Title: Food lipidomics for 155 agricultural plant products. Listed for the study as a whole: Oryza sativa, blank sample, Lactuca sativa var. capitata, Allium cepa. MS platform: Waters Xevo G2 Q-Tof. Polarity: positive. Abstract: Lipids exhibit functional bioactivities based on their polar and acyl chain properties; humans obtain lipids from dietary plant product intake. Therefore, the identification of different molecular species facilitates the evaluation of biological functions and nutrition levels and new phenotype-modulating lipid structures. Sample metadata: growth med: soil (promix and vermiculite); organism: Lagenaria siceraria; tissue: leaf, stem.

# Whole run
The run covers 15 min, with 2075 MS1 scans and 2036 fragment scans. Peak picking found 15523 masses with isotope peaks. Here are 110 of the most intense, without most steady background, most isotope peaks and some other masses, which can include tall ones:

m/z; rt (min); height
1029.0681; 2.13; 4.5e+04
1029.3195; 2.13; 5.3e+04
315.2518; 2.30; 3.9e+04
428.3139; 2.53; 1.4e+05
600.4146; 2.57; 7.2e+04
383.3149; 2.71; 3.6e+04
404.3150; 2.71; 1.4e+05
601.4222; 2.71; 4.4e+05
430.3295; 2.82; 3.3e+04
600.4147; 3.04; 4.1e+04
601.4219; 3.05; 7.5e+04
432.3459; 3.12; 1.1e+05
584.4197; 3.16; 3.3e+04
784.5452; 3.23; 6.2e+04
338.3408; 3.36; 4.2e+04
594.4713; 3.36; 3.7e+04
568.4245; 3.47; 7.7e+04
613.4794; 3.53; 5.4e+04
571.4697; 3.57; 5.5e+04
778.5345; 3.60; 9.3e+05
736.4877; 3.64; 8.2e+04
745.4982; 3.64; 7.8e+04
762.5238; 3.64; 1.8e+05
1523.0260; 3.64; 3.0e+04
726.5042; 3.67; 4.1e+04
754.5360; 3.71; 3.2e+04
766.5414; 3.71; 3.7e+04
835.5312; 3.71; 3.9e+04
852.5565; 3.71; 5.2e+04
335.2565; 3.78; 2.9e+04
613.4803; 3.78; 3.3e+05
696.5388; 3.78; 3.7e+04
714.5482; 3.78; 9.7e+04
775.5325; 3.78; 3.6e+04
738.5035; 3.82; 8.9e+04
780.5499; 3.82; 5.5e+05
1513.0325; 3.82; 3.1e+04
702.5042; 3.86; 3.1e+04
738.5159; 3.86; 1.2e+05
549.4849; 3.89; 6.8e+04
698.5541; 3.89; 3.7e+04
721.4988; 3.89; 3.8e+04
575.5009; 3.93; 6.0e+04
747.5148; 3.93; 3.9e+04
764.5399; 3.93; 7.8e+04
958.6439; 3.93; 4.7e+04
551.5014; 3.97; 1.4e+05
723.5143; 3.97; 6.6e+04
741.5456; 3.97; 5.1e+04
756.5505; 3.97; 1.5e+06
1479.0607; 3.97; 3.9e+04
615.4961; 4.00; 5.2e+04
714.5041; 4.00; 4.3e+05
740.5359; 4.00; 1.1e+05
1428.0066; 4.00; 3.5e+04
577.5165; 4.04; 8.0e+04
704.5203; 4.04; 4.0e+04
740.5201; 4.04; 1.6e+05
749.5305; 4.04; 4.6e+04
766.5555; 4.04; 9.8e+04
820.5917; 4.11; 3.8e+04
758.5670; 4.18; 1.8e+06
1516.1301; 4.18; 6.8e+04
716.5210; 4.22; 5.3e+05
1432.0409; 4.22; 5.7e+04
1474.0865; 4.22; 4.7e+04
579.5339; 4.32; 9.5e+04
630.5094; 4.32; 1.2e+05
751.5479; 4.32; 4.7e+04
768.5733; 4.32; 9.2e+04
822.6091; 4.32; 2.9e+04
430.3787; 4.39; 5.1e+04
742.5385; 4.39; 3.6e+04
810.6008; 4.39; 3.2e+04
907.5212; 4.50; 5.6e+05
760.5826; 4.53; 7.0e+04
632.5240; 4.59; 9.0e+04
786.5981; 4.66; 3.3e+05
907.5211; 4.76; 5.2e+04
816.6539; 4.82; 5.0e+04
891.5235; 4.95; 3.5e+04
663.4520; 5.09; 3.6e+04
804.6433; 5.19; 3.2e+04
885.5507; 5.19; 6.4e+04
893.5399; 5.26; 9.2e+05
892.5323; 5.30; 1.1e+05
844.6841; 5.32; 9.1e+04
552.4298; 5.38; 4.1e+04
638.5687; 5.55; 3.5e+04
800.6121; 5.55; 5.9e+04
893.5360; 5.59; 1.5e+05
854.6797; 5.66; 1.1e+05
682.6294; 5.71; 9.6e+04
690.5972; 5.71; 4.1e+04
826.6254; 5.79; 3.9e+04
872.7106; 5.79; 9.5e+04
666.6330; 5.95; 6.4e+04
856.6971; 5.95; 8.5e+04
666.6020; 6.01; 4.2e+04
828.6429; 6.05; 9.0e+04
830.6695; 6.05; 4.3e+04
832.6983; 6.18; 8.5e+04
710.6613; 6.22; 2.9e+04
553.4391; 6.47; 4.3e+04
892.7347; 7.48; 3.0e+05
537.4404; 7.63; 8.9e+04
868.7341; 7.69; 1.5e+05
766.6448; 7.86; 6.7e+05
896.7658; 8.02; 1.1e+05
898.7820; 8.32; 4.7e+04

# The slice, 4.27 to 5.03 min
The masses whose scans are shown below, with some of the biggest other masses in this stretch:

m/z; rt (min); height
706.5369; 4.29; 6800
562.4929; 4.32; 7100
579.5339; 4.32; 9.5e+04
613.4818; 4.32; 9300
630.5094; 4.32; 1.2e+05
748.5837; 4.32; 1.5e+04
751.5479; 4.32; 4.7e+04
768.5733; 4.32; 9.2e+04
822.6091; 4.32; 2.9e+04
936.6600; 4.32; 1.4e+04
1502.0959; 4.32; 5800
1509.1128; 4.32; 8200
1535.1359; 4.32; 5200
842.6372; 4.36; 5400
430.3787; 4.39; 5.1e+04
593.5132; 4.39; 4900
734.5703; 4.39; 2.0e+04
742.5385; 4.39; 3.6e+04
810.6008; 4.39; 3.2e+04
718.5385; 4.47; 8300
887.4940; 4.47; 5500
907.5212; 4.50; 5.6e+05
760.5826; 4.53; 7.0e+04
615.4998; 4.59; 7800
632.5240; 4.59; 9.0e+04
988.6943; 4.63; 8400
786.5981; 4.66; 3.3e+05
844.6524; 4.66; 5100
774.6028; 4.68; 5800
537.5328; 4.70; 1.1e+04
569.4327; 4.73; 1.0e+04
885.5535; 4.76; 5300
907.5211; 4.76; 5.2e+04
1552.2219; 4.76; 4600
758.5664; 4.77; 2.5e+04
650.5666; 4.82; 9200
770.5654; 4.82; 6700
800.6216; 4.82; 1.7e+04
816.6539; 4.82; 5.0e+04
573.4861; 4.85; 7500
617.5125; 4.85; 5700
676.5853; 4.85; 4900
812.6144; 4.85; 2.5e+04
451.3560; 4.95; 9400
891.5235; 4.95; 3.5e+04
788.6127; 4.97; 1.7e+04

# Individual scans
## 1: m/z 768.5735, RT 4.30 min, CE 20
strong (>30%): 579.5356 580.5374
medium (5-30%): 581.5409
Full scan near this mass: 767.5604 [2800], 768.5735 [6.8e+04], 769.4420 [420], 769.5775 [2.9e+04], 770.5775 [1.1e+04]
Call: Fragments are those of a phosphatidylglycerol (or its isomer BMP). Mass fits PG 34:0, C40H79O10P, as [M+NH4]+.
Peak formulas, by exact mass:
  m/z 579.5356 C37H71O4+

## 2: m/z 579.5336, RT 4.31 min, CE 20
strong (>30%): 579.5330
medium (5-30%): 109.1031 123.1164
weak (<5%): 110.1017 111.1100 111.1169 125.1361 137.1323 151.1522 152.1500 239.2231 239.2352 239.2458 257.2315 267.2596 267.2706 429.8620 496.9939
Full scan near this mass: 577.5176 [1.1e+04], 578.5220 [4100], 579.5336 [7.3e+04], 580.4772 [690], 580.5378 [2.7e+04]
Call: Elutes with scan 1, whose fragments include this mass, so it may be a piece formed before the scan. Without that clue: Best ion formula, uncertain: C37H71O4+. A better scan would help confirm this.

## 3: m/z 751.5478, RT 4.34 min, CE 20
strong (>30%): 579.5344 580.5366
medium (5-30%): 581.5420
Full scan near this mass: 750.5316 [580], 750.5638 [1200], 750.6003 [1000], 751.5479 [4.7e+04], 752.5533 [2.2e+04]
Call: Comes out with scan 1, and the two masses fit one molecule, C40H79O10P, as [M+NH4]+ there and [M+H]+ here. That would make the ion C40H80O10P+.
Peak formulas, by exact mass:
  m/z 579.5344 C37H71O4+

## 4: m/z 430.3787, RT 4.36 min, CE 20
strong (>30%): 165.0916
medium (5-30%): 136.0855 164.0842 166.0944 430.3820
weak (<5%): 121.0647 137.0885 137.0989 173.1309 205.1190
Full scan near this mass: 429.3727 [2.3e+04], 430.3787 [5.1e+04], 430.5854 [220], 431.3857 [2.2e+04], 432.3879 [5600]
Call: Tentative formulas, best first: C25H53NO2P+, score 0.15. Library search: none.

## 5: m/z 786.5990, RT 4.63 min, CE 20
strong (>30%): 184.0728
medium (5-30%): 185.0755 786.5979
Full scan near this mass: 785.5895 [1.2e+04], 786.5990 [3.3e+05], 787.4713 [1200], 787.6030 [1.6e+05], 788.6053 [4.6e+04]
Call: Ion formula C44H85NO8P+; adduct and structure open. (p = 0.99).
Peak formulas, by exact mass:
  m/z 184.0728 C5H15NO4P+
  m/z 786.5979 C44H85NO8P+ precursor

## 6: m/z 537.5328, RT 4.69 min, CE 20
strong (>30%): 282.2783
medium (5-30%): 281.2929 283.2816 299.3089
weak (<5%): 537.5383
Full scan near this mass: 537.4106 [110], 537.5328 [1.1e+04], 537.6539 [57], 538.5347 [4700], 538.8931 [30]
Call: Likely formula C34H68N2O2 ([M+H]+, ion C34H69N2O2+). A better scan would help confirm this. (p = 0.92).
Peak formulas, by exact mass:
  m/z 282.2783 C18H36NO+
  m/z 537.5383 C34H69N2O2+ precursor
Candidates for C34H68N2O2 [M+H]+, with the chance of each:
  N-[2-(hexadecanoylamino)ethyl]hexadecanamide, CCCCCCCCCCCCCCCC(=O)NCCNC(=O)CCCCCCCCCCCCCCC (44%)
  2-hexyl-N-[2-(2-hexyldecanoylamino)ethyl]decanamide, CCCCCCCCC(CCCCCC)C(=O)NCCNC(=O)C(CCCCCC)CCCCCCCC (3%)
  other (53%)

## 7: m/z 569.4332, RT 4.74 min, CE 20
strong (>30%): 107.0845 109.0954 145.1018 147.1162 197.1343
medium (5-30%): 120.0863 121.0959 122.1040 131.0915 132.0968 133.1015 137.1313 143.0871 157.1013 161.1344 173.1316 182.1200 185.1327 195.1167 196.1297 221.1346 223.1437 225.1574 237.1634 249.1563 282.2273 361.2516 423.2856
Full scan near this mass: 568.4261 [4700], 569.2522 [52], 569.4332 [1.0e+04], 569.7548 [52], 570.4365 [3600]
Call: Best ion formula, uncertain: C40H57O2+. Much of the strong signal is not assigned to this ion.

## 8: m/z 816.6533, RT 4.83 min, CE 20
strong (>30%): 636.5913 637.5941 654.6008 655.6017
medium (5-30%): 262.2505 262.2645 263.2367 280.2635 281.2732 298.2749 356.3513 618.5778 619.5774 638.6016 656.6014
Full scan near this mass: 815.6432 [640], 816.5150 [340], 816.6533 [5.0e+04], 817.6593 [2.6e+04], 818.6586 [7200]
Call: A weak lead: HexCer 40:1;O4, C46H89NO10, [M+H]+. (p = 0.67).
Peak formulas, by exact mass:
  m/z 263.2367 C18H31O+
  m/z 280.2635 C18H34NO+
  m/z 298.2749 C18H36NO2+
  m/z 356.3513 C22H46NO2+
  m/z 618.5778 C44H74O+•
  m/z 636.5913 C40H78NO4+
  m/z 637.5941 C44H77O2+
  m/z 654.6008 C40H80NO5+
  m/z 655.6017 C44H79O3+
  m/z 656.6014 C43H78NO3+

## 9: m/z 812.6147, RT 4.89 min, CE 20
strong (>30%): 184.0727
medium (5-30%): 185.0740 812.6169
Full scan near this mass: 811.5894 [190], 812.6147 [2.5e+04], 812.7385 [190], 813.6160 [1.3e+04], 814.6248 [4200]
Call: phosphatidylcholine; PC 38:3; C46H86NO8P; [M+H]+.
Peak formulas, by exact mass:
  m/z 184.0727 C5H15NO4P+
  m/z 812.6169 C46H87NO8P+ precursor

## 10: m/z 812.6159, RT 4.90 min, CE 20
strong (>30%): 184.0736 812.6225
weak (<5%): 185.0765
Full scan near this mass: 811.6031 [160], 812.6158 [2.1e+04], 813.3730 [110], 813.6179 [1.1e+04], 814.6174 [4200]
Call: Likely formula C46H86NO8P ([M+H]+, ion C46H87NO8P+). (p = 0.99).
Peak formulas, by exact mass:
  m/z 184.0736 C5H15NO4P+
  m/z 812.6225 C46H87NO8P+ precursor

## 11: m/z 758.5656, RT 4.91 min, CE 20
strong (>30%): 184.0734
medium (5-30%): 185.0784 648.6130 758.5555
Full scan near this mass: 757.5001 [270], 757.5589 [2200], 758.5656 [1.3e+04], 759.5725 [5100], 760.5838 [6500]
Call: [M+H]+ of PC 34:2, C42H80NO8P (rule-based lipid annotation).
Peak formulas, by exact mass:
  m/z 184.0734 C5H15NO4P+

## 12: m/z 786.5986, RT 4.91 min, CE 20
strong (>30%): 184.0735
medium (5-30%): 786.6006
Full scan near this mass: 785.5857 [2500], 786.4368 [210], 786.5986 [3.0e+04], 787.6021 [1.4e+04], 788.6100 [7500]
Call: Ion formula C44H85NO8P+; adduct and structure open. (p = 1.00).
Peak formulas, by exact mass:
  m/z 184.0735 C5H15NO4P+
  m/z 786.6006 C44H85NO8P+ precursor

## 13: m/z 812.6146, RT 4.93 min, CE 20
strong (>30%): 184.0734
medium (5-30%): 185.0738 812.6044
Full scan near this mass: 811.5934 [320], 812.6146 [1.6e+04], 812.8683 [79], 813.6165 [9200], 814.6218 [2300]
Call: [M+H]+ of PC 38:3, C46H86NO8P (rule-based lipid annotation).
Peak formulas, by exact mass:
  m/z 184.0734 C5H15NO4P+

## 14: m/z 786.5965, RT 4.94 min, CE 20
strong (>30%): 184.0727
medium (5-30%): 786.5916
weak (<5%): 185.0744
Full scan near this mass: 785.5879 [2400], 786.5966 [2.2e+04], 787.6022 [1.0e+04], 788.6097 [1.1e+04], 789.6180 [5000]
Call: Ion formula C44H85NO8P+; adduct and structure open. (p = 1.00).
Peak formulas, by exact mass:
  m/z 184.0727 C5H15NO4P+

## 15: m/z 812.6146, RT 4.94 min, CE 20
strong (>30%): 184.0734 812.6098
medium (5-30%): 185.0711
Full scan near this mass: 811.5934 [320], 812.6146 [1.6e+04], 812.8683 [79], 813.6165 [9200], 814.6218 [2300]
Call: Lipid: PC 38:3 (C46H86NO8P, [M+H]+).
Peak formulas, by exact mass:
  m/z 184.0734 C5H15NO4P+
  m/z 812.6098 C46H87NO8P+ precursor

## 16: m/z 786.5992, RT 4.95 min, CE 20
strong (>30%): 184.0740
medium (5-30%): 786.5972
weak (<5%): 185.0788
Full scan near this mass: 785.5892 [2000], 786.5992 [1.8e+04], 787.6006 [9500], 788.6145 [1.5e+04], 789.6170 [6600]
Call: Ion formula C44H85NO8P+; adduct and structure open. (p = 0.96).
Peak formulas, by exact mass:
  m/z 184.0740 C5H15NO4P+
  m/z 786.5972 C44H85NO8P+ precursor

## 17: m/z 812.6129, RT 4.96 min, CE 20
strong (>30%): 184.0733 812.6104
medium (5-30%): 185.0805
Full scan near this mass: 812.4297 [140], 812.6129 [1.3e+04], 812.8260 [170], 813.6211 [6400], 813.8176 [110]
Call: phosphatidylcholine; PC 38:3; C46H86NO8P; [M+H]+. Sum composition; the individual chains are not resolved.
Peak formulas, by exact mass:
  m/z 184.0733 C5H15NO4P+
  m/z 185.0805 C9H13O4+
  m/z 812.6104 C46H87NO8P+ precursor

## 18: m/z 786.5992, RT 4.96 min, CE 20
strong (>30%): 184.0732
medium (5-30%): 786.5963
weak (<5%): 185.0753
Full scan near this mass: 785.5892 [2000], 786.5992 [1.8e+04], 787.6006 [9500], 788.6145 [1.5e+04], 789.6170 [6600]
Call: Level 3: PC 36:2 | C44H84NO8P | [M+H]+.
Peak formulas, by exact mass:
  m/z 184.0732 C5H15NO4P+
  m/z 786.5963 C44H85NO8P+ precursor

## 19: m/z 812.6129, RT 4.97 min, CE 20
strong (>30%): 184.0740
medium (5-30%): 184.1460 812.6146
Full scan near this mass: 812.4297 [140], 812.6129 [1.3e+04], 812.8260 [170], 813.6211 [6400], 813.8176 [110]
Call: phosphatidylcholine; PC 38:3; C46H86NO8P; [M+H]+.
Peak formulas, by exact mass:
  m/z 184.0740 C5H15NO4P+
  m/z 812.6146 C46H87NO8P+ precursor

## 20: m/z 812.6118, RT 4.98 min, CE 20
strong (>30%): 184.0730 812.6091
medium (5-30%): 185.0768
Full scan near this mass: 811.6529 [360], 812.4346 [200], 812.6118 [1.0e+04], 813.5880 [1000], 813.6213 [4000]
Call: Likely formula C46H86NO8P ([M+H]+, ion C46H87NO8P+). (p = 0.95).
Peak formulas, by exact mass:
  m/z 184.0730 C5H15NO4P+
  m/z 812.6091 C46H87NO8P+ precursor

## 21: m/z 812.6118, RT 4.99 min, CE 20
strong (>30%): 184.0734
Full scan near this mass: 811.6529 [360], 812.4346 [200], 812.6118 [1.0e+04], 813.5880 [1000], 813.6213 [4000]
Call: [M+H]+ of PC 38:3, C46H86NO8P. (p = 0.97).
Peak formulas, by exact mass:
  m/z 184.0734 C5H15NO4P+

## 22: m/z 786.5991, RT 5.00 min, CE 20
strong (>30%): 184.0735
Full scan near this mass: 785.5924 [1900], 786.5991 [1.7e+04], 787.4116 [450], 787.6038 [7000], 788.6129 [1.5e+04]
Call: Lipid: PC 36:2 (C44H84NO8P, [M+H]+). Only the total of carbons and double bonds is known.
Peak formulas, by exact mass:
  m/z 184.0735 C5H15NO4P+

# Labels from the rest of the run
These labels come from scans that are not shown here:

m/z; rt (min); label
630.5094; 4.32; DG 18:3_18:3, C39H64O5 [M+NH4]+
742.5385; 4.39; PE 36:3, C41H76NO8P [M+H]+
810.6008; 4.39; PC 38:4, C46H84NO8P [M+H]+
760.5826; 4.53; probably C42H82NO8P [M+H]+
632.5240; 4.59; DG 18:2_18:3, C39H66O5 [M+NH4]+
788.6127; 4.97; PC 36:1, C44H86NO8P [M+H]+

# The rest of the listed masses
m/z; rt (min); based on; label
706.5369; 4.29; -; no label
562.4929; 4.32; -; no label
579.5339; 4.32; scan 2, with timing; C37H71O4+, probably an in-source fragment of the molecule that gives 768.5733 (PG 34:0 or its isomer BMP)
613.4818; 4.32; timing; probably [M+H]+ of the molecule that gives 630.5094 (DG 18:3_18:3)
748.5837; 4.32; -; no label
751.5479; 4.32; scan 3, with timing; probably [M+H]+ of the molecule that gives 768.5733 (PG 34:0 or its isomer BMP)
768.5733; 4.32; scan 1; PG 34:0 or its isomer BMP, C40H79O10P [M+NH4]+
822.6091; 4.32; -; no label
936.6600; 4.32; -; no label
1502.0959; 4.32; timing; probably [2M+H]+ of the molecule that gives 768.5733 (PG 34:0 or its isomer BMP)
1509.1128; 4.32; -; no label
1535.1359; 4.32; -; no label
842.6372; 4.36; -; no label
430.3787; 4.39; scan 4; no label
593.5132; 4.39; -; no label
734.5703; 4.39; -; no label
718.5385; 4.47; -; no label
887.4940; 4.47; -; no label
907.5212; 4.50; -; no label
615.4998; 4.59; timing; probably [M+H]+ of the molecule that gives 632.5240 (DG 18:2_18:3)
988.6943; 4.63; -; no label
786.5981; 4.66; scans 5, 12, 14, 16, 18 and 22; PC 36:2, C44H84NO8P [M+H]+
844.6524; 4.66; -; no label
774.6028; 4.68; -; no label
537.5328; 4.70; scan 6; probably C34H68N2O2 [M+H]+
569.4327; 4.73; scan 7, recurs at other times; tentatively C40H57O2+ (the spectrum may be mixed) (perhaps background, or a peak's tail)
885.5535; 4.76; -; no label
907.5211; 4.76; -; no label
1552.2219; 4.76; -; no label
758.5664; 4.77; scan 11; PC 34:2, C42H80NO8P [M+H]+
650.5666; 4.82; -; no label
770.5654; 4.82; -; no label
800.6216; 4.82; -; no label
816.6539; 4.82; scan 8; tentatively HexCer 40:1;O4, C46H89NO10 [M+H]+
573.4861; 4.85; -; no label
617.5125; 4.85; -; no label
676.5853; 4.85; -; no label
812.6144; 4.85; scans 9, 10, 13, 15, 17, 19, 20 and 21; PC 38:3, C46H86NO8P [M+H]+
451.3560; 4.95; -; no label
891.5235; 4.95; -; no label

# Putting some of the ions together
- At 4.32 min, 4 masses probably come from one molecule, PG 34:0 or its isomer BMP (C40H79O10P): 768.5733 [M+NH4]+, 751.5479 [M+H]+, 1502.0959 [2M+H]+ and 579.5339 fragment.
- At 4.32 min, 2 masses probably come from one molecule, DG 18:3_18:3 (C39H64O5): 630.5094 [M+NH4]+ and 613.4818 [M+H]+.
- At 4.59 min, 2 masses probably come from one molecule, DG 18:2_18:3 (C39H66O5): 632.5240 [M+NH4]+ and 615.4998 [M+H]+.